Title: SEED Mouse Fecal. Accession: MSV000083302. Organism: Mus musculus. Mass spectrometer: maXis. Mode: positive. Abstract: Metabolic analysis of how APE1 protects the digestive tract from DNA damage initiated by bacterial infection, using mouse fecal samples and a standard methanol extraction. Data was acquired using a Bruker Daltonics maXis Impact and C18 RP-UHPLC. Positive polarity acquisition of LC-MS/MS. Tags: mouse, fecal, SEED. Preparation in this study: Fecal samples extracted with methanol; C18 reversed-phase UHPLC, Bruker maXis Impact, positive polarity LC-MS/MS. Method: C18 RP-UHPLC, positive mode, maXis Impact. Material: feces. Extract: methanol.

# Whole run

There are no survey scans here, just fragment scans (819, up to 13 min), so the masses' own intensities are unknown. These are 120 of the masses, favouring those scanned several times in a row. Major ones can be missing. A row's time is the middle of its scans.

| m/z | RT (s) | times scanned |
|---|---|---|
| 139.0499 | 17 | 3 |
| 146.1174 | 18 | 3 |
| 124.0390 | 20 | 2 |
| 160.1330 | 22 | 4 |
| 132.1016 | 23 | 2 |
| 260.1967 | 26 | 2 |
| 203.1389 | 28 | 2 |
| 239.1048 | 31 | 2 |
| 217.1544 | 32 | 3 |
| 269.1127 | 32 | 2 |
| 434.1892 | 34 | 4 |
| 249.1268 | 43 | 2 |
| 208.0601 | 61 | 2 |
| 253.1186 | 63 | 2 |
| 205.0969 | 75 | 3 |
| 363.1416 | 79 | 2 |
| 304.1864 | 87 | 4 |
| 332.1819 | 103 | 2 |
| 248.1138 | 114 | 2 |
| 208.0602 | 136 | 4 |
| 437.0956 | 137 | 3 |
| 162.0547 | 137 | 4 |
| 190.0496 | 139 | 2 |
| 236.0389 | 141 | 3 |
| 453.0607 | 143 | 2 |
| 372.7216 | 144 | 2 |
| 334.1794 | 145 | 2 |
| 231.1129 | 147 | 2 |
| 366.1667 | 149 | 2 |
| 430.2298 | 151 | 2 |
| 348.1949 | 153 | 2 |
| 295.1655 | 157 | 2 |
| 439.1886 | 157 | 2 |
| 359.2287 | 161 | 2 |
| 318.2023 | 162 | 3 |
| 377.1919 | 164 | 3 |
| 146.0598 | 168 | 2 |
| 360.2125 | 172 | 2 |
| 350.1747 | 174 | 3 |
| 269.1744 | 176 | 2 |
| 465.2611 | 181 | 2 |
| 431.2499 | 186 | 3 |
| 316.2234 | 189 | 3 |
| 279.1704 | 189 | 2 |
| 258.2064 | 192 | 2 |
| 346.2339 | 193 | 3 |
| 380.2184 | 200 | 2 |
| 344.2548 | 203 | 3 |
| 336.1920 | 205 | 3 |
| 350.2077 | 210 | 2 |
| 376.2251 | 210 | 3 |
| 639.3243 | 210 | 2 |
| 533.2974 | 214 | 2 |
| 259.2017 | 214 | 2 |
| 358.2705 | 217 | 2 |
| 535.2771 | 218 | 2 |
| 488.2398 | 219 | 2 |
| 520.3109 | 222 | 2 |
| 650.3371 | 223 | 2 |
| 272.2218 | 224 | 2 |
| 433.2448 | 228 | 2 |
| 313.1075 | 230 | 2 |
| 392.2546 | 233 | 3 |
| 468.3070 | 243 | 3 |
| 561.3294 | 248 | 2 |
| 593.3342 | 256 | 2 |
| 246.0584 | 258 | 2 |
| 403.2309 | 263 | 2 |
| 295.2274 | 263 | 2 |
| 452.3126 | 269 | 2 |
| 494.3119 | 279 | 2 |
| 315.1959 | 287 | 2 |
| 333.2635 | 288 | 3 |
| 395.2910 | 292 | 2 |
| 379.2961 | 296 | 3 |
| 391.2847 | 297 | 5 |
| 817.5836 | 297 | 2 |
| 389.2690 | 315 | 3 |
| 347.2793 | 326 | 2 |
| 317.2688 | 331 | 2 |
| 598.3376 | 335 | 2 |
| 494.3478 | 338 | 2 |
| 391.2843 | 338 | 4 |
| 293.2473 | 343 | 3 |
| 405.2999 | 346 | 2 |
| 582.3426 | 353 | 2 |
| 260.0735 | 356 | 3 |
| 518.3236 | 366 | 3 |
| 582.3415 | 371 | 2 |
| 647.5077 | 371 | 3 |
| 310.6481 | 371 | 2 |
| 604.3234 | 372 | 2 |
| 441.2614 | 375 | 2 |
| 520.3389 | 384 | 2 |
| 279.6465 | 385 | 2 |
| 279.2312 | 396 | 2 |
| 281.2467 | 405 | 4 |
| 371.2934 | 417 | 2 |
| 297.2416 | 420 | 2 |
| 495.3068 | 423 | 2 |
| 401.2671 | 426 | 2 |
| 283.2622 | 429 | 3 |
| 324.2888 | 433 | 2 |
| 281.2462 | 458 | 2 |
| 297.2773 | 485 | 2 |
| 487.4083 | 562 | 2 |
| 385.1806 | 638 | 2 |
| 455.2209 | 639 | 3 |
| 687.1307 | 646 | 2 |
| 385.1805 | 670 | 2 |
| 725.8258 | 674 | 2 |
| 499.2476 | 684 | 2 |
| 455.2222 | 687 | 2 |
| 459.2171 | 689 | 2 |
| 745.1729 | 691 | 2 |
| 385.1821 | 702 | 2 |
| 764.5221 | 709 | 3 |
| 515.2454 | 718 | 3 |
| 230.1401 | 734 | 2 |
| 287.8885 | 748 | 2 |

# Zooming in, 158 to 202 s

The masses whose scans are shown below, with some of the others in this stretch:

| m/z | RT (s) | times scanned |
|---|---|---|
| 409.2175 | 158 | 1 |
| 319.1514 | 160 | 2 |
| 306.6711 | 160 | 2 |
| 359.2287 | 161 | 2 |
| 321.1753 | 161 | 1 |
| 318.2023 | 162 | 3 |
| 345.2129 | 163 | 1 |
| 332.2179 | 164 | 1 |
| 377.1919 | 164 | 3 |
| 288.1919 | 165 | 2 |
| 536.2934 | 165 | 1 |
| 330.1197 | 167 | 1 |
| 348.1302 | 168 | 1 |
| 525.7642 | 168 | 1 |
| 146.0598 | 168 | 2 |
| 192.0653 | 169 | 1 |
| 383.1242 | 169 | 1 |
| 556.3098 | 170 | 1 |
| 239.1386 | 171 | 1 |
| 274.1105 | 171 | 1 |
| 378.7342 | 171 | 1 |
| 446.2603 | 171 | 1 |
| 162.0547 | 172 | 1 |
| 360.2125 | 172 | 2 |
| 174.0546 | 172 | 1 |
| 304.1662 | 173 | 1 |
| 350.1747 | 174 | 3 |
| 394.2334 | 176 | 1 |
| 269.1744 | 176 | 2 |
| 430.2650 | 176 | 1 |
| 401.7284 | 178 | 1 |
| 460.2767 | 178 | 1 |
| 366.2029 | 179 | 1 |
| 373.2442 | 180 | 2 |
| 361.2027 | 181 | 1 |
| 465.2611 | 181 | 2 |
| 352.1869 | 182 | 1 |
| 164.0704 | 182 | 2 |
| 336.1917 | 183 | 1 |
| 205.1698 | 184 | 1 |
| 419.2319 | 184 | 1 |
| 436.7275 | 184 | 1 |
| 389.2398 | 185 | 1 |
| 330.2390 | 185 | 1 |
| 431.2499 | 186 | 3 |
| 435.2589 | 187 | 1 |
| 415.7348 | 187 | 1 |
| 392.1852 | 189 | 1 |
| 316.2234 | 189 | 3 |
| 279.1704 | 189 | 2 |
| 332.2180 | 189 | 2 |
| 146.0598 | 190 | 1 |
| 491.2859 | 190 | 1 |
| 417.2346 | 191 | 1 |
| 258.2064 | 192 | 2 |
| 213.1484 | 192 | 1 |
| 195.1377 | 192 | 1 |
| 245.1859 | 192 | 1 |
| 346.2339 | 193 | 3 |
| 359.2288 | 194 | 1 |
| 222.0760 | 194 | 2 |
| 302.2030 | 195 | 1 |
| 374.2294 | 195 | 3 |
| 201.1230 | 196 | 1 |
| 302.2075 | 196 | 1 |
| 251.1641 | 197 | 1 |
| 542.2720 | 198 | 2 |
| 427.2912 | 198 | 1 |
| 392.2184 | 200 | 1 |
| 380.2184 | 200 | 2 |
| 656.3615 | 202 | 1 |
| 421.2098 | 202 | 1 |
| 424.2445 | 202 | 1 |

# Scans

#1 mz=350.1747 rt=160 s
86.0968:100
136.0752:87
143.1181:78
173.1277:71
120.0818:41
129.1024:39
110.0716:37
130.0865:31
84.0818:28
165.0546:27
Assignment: Peaks explained: 143.1181 C7H15N2O+, 136.0752 C8H10NO+, 86.0968 C5H12N+. Tentative composition C14H28N3O5S+. Confidence 0.56.

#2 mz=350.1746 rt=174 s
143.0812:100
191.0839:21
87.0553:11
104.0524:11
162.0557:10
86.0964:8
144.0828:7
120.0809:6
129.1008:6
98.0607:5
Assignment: Fragments: 191.0839 C7H15N2O2S+, 143.0812 C6H11N2O2+, 87.0553 C3H7N2O+. [M+H]+ of C14H27N3O5S; a weak lead is Ser-Met-Leu, CSCCC(NC(=O)C(N)CO)C(=O)NC(CC(C)C)C(=O)O or something close to it. Confidence 0.51.
Ranked candidates for C14H27N3O5S [M+H]+: 0.11 Ser-Met-Leu, CSCCC(NC(=O)C(N)CO)C(=O)NC(CC(C)C)C(=O)O; 0.05 Ser-Met-Ile, CCC(C)C(NC(=O)C(CCSC)NC(=O)C(N)CO)C(=O)O; 0.84 other

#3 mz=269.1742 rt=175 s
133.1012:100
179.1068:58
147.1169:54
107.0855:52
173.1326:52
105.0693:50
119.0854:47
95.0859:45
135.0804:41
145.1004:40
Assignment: Fragments with one fitting formula: 147.1169 C11H15+, 133.1012 C10H13+, 119.0854 C9H11+, 107.0855 C8H11+, 105.0693 C8H9+.

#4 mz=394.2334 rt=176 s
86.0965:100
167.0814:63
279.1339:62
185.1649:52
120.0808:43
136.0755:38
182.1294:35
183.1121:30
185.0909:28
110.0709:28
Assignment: Fragments: 279.1339 C14H19N2O4+, 185.1649 C10H21N2O+, 167.0814 C8H11N2O2+, 136.0755 C8H10NO+, 120.0808 C8H10N+, 86.0965 C5H12N+. Tentative composition C20H32N3O5+. Confidence 0.67.

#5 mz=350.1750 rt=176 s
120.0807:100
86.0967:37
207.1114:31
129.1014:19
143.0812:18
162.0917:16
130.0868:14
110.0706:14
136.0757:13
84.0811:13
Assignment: Tentative composition C14H28N3O5S+. A better scan would help confirm this. Confidence 0.68.
Ranked candidates for C14H27N3O5S [M+H]+: 0.06 Ser-Leu-Met, CSCCC(NC(=O)C(CC(C)C)NC(=O)C(N)CO)C(=O)O; 0.03 Leu-Ser-Met, CSCCC(NC(=O)C(CO)NC(=O)C(N)CC(C)C)C(=O)O; 0.03 Ser-Ile-Met, CCC(C)C(NC(=O)C(N)CO)C(=O)NC(CCSC)C(=O)O; 0.03 Ile-Ser-Met, CCC(C)C(N)C(=O)NC(CO)C(=O)NC(CCSC)C(=O)O; 0.85 other

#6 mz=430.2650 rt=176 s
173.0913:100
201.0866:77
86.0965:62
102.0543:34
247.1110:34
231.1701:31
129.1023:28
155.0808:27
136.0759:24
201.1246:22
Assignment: Assigned ions: 201.0866 C8H13N2O4+, 173.0913 C7H13N2O3+, 86.0965 C5H12N+. Tentative composition C19H36N5O6+. Confidence 0.54.

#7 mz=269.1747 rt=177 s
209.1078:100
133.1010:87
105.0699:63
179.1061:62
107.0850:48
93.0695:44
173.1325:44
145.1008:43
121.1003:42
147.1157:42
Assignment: Fragments with one fitting formula: 133.1010 C10H13+, 121.1003 C9H13+, 107.0850 C8H11+, 105.0699 C8H9+, 93.0695 C7H9+.

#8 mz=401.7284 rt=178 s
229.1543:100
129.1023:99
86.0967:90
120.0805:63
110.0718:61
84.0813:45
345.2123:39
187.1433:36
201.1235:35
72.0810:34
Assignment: Fragments with one fitting formula: 129.1023 C6H13N2O+, 120.0805 C8H10N+, 86.0967 C5H12N+, 84.0813 C5H10N+, 72.0810 C4H10N+. Commonly read as 120.0805 (phenylalanine immonium), 86.0967 (leucine or isoleucine immonium), 84.0813 (lysine or pipecolate immonium), though other structures fit.

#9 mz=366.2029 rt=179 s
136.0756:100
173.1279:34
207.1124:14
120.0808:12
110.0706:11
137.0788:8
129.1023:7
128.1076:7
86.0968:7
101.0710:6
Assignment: Fragments: 207.1124 C11H15N2O2+, 173.1279 C8H17N2O2+, 136.0756 C8H10NO+, 120.0808 C8H10N+. C18H28N3O5+; most likely C18H27N3O5 as [M+H]+. No structure assigned. Confidence 0.98.
Ranked candidates for C18H27N3O5 [M+H]+: 0.05 Ala-Tyr-Leu, CC(C)CC(NC(=O)C(Cc1ccc(O)cc1)NC(=O)C(C)N)C(=O)O; 0.04 Ala-Tyr-Ile, CCC(C)C(NC(=O)C(Cc1ccc(O)cc1)NC(=O)C(C)N)C(=O)O; 0.04 Tyr-Ala-Leu, CC(C)CC(NC(=O)C(C)NC(=O)C(N)Cc1ccc(O)cc1)C(=O)O; 0.87 other

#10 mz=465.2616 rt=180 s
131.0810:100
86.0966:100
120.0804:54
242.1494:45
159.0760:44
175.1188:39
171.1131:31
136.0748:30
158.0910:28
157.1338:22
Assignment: Fragments with one fitting formula: 159.0760 C6H11N2O3+, 157.1338 C8H17N2O+, 131.0810 C5H11N2O2+, 120.0804 C8H10N+, 86.0966 C5H12N+. Commonly read as 120.0804 (phenylalanine immonium), 86.0966 (leucine or isoleucine immonium), though other structures fit.

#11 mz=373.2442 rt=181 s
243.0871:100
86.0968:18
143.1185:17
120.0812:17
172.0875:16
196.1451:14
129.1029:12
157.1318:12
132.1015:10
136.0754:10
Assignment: Tentative composition C17H33N4O5+. This ion alone may not settle the call. Confidence 0.71.

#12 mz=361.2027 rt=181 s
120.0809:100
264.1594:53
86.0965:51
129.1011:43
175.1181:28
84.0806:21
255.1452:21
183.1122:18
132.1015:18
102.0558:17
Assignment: Fragments with one fitting formula: 120.0809 C8H10N+, 102.0558 C4H8NO2+, 86.0965 C5H12N+, 84.0806 C5H10N+. Commonly read as 120.0809 (phenylalanine immonium), 86.0965 (leucine or isoleucine immonium), 84.0806 (lysine or pipecolate immonium), though other structures fit.

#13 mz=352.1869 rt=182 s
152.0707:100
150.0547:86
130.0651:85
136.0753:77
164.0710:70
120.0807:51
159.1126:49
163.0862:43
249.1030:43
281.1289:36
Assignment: Assigned product ions: 152.0707 C8H10NO2+, 150.0547 C8H8NO2+, 130.0651 C9H8N+. C17H26N3O5+; most likely C17H25N3O5 as [M+H]+. No structure assigned. Confidence 0.97.
Ranked candidates for C17H25N3O5 [M+H]+: 0.15 Val-Ser-Phe, CC(C)C(N)C(=O)NC(CO)C(=O)NC(Cc1ccccc1)C(=O)O; 0.06 Ser-Val-Phe, CC(C)C(NC(=O)C(N)CO)C(=O)NC(Cc1ccccc1)C(=O)O; 0.79 other

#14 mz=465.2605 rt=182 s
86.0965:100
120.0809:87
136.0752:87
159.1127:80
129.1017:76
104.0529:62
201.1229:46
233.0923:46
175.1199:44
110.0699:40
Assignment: Fragments with one fitting formula: 120.0809 C8H10N+, 86.0965 C5H12N+. Commonly read as 120.0809 (phenylalanine immonium), 86.0965 (leucine or isoleucine immonium), though other structures fit.

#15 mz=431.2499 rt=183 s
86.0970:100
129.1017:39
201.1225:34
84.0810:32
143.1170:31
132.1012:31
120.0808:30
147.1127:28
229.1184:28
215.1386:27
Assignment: C19H35N4O7+; most likely C19H34N4O7 as [M+H]+. No structure assigned. A better scan would help confirm this. Confidence 0.84.

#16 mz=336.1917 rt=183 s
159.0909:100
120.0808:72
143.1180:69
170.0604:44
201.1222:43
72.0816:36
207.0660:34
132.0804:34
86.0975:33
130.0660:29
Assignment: Peaks explained: 170.0604 C11H8NO+, 159.0909 C10H11N2+, 143.1180 C7H15N2O+, 120.0808 C8H10N+. C17H26N3O4+; most likely C17H25N3O4 as [M+H]+. No structure assigned. Confidence 0.95.
Ranked candidates for C17H25N3O4 [M+H]+: 0.14 Gly-Leu-Phe, CC(C)CC(NC(=O)CN)C(=O)NC(Cc1ccccc1)C(=O)O; 0.06 Ala-Val-Phe, CC(N)C(=O)NC(C(=O)NC(Cc1ccccc1)C(=O)O)C(C)C; 0.06 Val-Ala-Phe, CC(NC(=O)C(N)C(C)C)C(=O)NC(Cc1ccccc1)C(=O)O; 0.03 Leu-Gly-Phe, CC(C)CC(N)C(=O)NCC(=O)NC(Cc1ccccc1)C(=O)O; 0.71 other

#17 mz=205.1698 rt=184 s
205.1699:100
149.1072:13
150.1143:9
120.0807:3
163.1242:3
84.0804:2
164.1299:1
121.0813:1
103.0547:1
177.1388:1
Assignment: Mass differences fit C4H8 to 149.1072. Ion formula C13H21N2+; adduct and structure open. A better scan would help confirm this. Confidence 0.94.

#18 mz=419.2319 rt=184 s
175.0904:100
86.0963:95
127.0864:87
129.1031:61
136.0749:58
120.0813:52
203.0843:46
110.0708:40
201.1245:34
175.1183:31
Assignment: Fragments with one fitting formula: 120.0813 C8H10N+, 86.0963 C5H12N+. Commonly read as 120.0813 (phenylalanine immonium), 86.0963 (leucine or isoleucine immonium), though other structures fit.

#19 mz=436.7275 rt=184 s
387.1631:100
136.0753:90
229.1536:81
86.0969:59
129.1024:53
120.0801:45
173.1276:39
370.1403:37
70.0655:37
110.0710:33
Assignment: Fragments with one fitting formula: 129.1024 C6H13N2O+, 120.0801 C8H10N+, 86.0969 C5H12N+, 70.0655 C4H8N+. Commonly read as 120.0801 (phenylalanine immonium), 86.0969 (leucine or isoleucine immonium), 70.0655 (proline immonium), though other structures fit.

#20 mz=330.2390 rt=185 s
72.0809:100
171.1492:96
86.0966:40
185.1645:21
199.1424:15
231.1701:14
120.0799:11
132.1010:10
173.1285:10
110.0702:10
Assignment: Fragments: 171.1492 C9H19N2O+, 86.0966 C5H12N+, 72.0809 C4H10N+. C16H32N3O4+; most likely C16H31N3O4 as [M+H]+. No structure assigned. Confidence 0.94.
Ranked candidates for C16H31N3O4 [M+H]+: 0.29 Val-Val-Leu, CC(C)CC(NC(=O)C(NC(=O)C(N)C(C)C)C(C)C)C(=O)O; 0.18 Val-Val-Ile, CCC(C)C(NC(=O)C(NC(=O)C(N)C(C)C)C(C)C)C(=O)O; 0.53 other

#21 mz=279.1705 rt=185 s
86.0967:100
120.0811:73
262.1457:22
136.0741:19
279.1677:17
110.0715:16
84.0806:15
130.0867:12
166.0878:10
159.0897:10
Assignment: Fragment formulas: 120.0811 C8H10N+, 86.0967 C5H12N+, 84.0806 C5H10N+. [M+H]+ of C15H22N2O3; a weak lead is H-Leu-Phe-OH, CC(C)CC(N)C(=O)NC(Cc1ccccc1)C(=O)O or something close to it. Confidence 0.54.

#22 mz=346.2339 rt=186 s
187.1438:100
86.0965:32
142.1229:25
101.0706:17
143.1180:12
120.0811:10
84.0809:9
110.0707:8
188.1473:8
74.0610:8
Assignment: Fragment formulas: 187.1438 C9H19N2O2+, 142.1229 C8H16NO+, 101.0706 C4H9N2O+, 86.0965 C5H12N+. C16H32N3O5+; most likely C16H31N3O5 as [M+H]+. No structure assigned. Confidence 0.96.
Ranked candidates for C16H31N3O5 [M+H]+: 0.10 Thr-Ile-Leu, CCC(C)C(NC(=O)C(N)C(C)O)C(=O)NC(CC(C)C)C(=O)O; 0.08 Thr-Ile-Ile, CCC(C)C(NC(=O)C(NC(=O)C(N)C(C)O)C(C)CC)C(=O)O; 0.05 Thr-Leu-Ile, CCC(C)C(NC(=O)C(CC(C)C)NC(=O)C(N)C(C)O)C(=O)O; 0.04 Thr-Leu-Leu, CC(C)CC(NC(=O)C(CC(C)C)NC(=O)C(N)C(C)O)C(=O)O; 0.73 other

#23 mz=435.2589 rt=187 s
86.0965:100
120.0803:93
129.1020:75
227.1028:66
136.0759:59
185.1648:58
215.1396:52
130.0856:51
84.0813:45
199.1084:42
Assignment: Fragments with one fitting formula: 136.0759 C8H10NO+, 120.0803 C8H10N+, 86.0965 C5H12N+, 84.0813 C5H10N+. Commonly read as 136.0759 (tyrosine immonium), 120.0803 (phenylalanine immonium), 86.0965 (leucine or isoleucine immonium), though other structures fit.

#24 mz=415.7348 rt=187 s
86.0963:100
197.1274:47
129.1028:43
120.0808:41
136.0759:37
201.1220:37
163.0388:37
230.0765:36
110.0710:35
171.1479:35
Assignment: Fragments with one fitting formula: 136.0759 C8H10NO+, 129.1028 C6H13N2O+, 120.0808 C8H10N+, 86.0963 C5H12N+. Commonly read as 136.0759 (tyrosine immonium), 120.0808 (phenylalanine immonium), 86.0963 (leucine or isoleucine immonium), though other structures fit.

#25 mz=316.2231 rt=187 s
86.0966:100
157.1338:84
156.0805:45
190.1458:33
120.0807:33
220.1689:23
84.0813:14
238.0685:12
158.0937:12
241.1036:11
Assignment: Tentative composition C15H30N3O4+. A better scan would help confirm this. Confidence 0.80.

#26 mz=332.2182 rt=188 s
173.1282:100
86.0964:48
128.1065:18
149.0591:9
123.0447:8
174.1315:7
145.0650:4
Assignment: C15H30N3O5+; most likely C15H29N3O5 as [M+H]+. No structure assigned. Confidence 0.95. Class: Carboxylic acids and derivatives.
Ranked candidates for C15H29N3O5 [M+H]+: 0.16 Ser-Ile-Ile, CCC(C)C(NC(=O)C(NC(=O)C(N)CO)C(C)CC)C(=O)O; 0.10 Ser-Ile-Leu, CCC(C)C(NC(=O)C(N)CO)C(=O)NC(CC(C)C)C(=O)O; 0.04 Ser-Leu-Leu, CC(C)CC(NC(=O)C(CC(C)C)NC(=O)C(N)CO)C(=O)O; 0.04 Ser-Leu-Ile, CCC(C)C(NC(=O)C(CC(C)C)NC(=O)C(N)CO)C(=O)O; 0.66 other

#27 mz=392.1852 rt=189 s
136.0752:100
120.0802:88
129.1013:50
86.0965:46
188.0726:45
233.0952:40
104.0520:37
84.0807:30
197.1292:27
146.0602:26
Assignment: Assigned product ions: 136.0752 C8H10NO+, 129.1013 C6H13N2O+, 120.0802 C8H10N+. C16H30N3O6S+; most likely C16H29N3O6S as [M+H]+. No structure assigned. Confidence 0.88.

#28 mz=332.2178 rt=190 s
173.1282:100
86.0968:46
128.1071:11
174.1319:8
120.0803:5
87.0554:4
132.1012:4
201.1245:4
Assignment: Fragments: 173.1282 C8H17N2O2+, 86.0968 C5H12N+. C15H30N3O5+; most likely C15H29N3O5 as [M+H]+. No structure assigned. Confidence 0.97.
Ranked candidates for C15H29N3O5 [M+H]+: 0.16 Ser-Ile-Ile, CCC(C)C(NC(=O)C(NC(=O)C(N)CO)C(C)CC)C(=O)O; 0.10 Ser-Ile-Leu, CCC(C)C(NC(=O)C(N)CO)C(=O)NC(CC(C)C)C(=O)O; 0.04 Ser-Leu-Leu, CC(C)CC(NC(=O)C(CC(C)C)NC(=O)C(N)CO)C(=O)O; 0.04 Ser-Leu-Ile, CCC(C)C(NC(=O)C(CC(C)C)NC(=O)C(N)CO)C(=O)O; 0.66 other

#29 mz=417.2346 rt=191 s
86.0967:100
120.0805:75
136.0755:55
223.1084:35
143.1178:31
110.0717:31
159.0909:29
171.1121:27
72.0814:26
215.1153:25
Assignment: Fragments with one fitting formula: 159.0909 C10H11N2+, 120.0805 C8H10N+, 86.0967 C5H12N+, 72.0814 C4H10N+. Commonly read as 159.0909 (tryptophan immonium), 120.0805 (phenylalanine immonium), 86.0967 (leucine or isoleucine immonium), though other structures fit.

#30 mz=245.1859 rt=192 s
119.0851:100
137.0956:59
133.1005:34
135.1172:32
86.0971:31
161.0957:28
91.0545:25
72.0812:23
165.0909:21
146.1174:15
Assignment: C12H25N2O3+; most likely C12H24N2O3 as [M+H]+. No structure assigned. A better scan would help confirm this. Confidence 0.87.

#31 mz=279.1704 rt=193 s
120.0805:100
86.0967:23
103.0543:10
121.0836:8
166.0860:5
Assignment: Fragments: 120.0805 C8H10N+, 86.0967 C5H12N+. [M+H]+ of C15H22N2O3; a weak lead is H-Phe-Leu-OH, CC(C)CC(NC(=O)C(N)Cc1ccccc1)C(=O)O or something close to it. Confidence 0.55.

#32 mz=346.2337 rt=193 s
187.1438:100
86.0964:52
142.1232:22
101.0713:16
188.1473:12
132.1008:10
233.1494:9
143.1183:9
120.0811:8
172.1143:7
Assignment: C16H32N3O5+; most likely C16H31N3O5 as [M+H]+. No structure assigned. A better scan would help confirm this. Confidence 0.71.
Ranked candidates for C16H31N3O5 [M+H]+: 0.18 Thr-Ile-Ile, CCC(C)C(NC(=O)C(NC(=O)C(N)C(C)O)C(C)CC)C(=O)O; 0.08 Thr-Leu-Ile, CCC(C)C(NC(=O)C(CC(C)C)NC(=O)C(N)C(C)O)C(=O)O; 0.06 Thr-Ile-Leu, CCC(C)C(NC(=O)C(N)C(C)O)C(=O)NC(CC(C)C)C(=O)O; 0.04 Ile-Thr-Ile, CCC(C)C(N)C(=O)NC(C(=O)NC(C(=O)O)C(C)CC)C(C)O; 0.64 other

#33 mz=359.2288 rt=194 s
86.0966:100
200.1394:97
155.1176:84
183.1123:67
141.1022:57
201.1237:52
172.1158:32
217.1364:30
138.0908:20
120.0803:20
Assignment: Peaks explained: 200.1394 C9H18N3O2+, 183.1123 C9H15N2O2+, 155.1176 C8H15N2O+, 86.0966 C5H12N+. [M+H]+ of C16H30N4O5; a weak lead is Asn-Ile-Leu, CCC(C)C(NC(=O)C(N)CC(N)=O)C(=O)NC(CC(C)C)C(=O)O or something close to it. Confidence 0.52. Class: Polypeptides.

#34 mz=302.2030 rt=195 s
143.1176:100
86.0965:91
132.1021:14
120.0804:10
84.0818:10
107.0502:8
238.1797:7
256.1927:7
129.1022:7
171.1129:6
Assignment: Fragments with one fitting formula: 86.0965 C5H12N+. Commonly read as 86.0965 (leucine or isoleucine immonium), though other structures fit.

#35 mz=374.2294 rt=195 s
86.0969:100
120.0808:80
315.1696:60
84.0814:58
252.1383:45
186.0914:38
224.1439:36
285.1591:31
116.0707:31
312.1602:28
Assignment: Assigned product ions: 186.0914 C12H12NO+, 120.0808 C8H10N+, 86.0969 C5H12N+, 84.0814 C5H10N+. C17H32N3O6+; most likely C17H31N3O6 as [M+H]+. No structure assigned. Confidence 0.88.

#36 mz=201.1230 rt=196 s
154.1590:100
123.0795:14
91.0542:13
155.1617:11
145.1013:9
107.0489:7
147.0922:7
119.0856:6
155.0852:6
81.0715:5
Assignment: Tentative composition C9H17N2O3+. May be an in-source fragment. Some main peaks are unassigned, so the spectrum may be mixed.

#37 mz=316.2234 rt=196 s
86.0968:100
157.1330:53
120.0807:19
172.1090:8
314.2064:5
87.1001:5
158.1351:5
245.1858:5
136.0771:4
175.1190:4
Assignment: Assigned ions: 157.1330 C8H17N2O+, 86.0968 C5H12N+. Tentative composition C15H30N3O4+. Confidence 0.82.

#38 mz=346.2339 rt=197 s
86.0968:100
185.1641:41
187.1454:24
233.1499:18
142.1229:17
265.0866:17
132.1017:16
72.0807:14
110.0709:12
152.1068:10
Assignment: [M+H]+ of C16H31N3O5; a weak lead is Thr-Leu-Ile, CCC(C)C(NC(=O)C(CC(C)C)NC(=O)C(N)C(C)O)C(=O)O or something close to it. Confidence 0.51.

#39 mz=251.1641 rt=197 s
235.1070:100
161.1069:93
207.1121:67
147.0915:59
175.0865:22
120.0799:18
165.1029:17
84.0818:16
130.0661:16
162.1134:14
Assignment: Not annotated.

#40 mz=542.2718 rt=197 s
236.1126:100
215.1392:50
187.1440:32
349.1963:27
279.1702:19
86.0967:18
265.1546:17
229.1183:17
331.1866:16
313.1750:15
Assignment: C25H40N3O10+; most likely C25H39N3O10 as [M+H]+. No structure assigned. Confidence 0.90.
Ranked candidates for C25H39N3O10 [M+H]+: 0.15 CC(C)CC(NC(=O)C(NCC(=O)C(O)C(O)C(O)CO)C(C)O)C(=O)NC(Cc1ccccc1)C(=O)O (in silico); 0.03 CCC(C)C(NC(=O)C(NCC(=O)C(O)C(O)C(O)CO)C(C)O)C(=O)NC(Cc1ccccc1)C(=O)O (in silico); 0.82 other

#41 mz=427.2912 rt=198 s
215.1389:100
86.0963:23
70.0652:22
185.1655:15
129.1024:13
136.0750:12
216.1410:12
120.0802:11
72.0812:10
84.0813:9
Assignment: Peaks explained: 215.1389 C10H19N2O3+, 185.1655 C10H21N2O+, 86.0963 C5H12N+, 70.0652 C4H8N+. Tentative composition C21H39N4O5+. Confidence 0.70.

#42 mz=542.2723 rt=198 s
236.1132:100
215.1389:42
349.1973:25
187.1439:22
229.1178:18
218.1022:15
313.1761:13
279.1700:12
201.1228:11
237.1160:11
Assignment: Fragments: 236.1132 C9H18NO6+, 215.1389 C10H19N2O3+. C25H40N3O10+; most likely C25H39N3O10 as [M+H]+. No structure assigned. Confidence 0.89.
Ranked candidates for C25H39N3O10 [M+H]+: 0.15 CC(C)CC(NC(=O)C(NCC(=O)C(O)C(O)C(O)CO)C(C)O)C(=O)NC(Cc1ccccc1)C(=O)O (in silico); 0.03 CCC(C)C(NC(=O)C(NCC(=O)C(O)C(O)C(O)CO)C(C)O)C(=O)NC(Cc1ccccc1)C(=O)O (in silico); 0.82 other

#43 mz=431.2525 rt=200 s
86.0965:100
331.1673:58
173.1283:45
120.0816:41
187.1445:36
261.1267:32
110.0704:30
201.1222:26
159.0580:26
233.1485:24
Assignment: Tentative composition C19H35N4O7+. A better scan would help confirm this. Confidence 0.67.

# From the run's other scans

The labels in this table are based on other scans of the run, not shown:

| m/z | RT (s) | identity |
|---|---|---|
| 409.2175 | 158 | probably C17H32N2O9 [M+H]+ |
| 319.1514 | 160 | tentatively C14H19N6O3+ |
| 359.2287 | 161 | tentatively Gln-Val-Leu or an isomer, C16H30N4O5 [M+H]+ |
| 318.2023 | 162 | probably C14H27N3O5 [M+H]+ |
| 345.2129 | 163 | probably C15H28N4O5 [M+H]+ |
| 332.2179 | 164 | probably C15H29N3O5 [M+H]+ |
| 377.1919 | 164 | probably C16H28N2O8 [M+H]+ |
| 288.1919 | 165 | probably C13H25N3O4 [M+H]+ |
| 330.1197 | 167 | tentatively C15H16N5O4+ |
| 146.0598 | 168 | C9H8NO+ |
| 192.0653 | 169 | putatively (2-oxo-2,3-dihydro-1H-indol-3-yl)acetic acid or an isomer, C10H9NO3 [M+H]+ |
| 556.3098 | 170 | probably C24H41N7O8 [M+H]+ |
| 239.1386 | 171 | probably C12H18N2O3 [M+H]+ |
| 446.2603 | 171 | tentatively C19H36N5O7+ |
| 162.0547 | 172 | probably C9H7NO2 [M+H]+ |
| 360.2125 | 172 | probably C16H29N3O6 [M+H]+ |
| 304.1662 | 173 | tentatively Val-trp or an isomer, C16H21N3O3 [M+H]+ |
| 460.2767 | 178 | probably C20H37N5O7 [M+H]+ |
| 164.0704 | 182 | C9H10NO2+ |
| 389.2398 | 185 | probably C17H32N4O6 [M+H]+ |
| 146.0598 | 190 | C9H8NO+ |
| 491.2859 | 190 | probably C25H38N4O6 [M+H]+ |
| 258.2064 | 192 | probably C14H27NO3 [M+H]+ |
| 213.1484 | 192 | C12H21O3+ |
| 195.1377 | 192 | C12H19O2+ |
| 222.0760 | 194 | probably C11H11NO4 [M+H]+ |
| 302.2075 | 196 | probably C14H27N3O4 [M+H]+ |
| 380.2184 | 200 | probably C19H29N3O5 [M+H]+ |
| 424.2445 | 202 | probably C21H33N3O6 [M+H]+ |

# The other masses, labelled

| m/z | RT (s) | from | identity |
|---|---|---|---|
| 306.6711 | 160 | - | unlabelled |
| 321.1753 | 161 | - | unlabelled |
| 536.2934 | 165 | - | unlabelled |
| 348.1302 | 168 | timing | probably [M+2Na-H]+ of the molecule that gives 304.1662 (tentatively Val-trp or an isomer) |
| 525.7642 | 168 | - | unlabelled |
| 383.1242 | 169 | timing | probably [2M+H]+ of the molecule that gives 192.0653 (putatively (2-oxo-2,3-dihydro-1H-indol-3-yl)acetic acid or an isomer) |
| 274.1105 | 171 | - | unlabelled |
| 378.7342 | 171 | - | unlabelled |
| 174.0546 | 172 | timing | probably [M+H-H2O]+ of the molecule that gives 192.0653 (putatively (2-oxo-2,3-dihydro-1H-indol-3-yl)acetic acid or an isomer) |
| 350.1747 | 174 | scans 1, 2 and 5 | tentatively Ser-Met-Leu or an isomer, C14H27N3O5S [M+H]+ |
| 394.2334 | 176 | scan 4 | tentatively C20H32N3O5+ |
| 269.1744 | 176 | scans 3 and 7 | unlabelled |
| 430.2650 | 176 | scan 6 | tentatively C19H36N5O6+ |
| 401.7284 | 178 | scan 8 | unlabelled |
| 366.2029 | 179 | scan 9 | probably C18H27N3O5 [M+H]+ |
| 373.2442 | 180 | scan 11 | tentatively C17H33N4O5+ |
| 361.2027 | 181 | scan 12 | unlabelled |
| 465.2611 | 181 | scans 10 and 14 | unlabelled |
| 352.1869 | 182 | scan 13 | probably C17H25N3O5 [M+H]+ |
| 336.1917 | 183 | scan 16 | probably C17H25N3O4 [M+H]+ |
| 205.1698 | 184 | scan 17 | probably C13H21N2+ |
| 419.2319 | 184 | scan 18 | unlabelled |
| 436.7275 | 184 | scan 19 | unlabelled |
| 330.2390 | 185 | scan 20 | probably C16H31N3O4 [M+H]+ |
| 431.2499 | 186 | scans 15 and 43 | probably C19H34N4O7 [M+H]+ |
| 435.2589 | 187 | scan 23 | unlabelled |
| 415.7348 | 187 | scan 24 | unlabelled |
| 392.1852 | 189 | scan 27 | probably C16H29N3O6S [M+H]+ |
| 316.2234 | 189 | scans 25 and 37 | tentatively C15H30N3O4+ |
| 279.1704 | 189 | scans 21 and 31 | tentatively H-Leu-Phe-OH or an isomer, C15H22N2O3 [M+H]+ |
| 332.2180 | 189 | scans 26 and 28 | probably C15H29N3O5 [M+H]+ |
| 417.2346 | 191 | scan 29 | unlabelled |
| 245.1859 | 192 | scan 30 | probably C12H24N2O3 [M+H]+ |
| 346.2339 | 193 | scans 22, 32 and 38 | tentatively Thr-Leu-Ile or an isomer, C16H31N3O5 [M+H]+ |
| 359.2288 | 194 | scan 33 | tentatively Asn-Ile-Leu or an isomer, C16H30N4O5 [M+H]+ |
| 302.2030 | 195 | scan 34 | unlabelled |
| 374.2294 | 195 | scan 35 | probably C17H31N3O6 [M+H]+ |
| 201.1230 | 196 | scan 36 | tentatively C9H17N2O3+ (the spectrum may be mixed) |
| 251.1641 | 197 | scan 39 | unlabelled |
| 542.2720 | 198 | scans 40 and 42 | probably C25H39N3O10 [M+H]+ |
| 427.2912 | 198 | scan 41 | tentatively C21H39N4O5+ |
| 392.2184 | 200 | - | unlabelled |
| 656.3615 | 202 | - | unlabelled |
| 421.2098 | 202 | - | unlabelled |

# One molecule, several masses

- At 169 s, 3 masses probably come from one molecule, putatively (2-oxo-2,3-dihydro-1H-indol-3-yl)acetic acid or an isomer (C10H9NO3): 192.0653 [M+H]+, 174.0546 [M+H-H2O]+ and 383.1242 [2M+H]+.
- At 173 s, 2 masses probably come from one molecule, tentatively Val-trp or an isomer (C16H21N3O3): 304.1662 [M+H]+ and 348.1302 [M+2Na-H]+.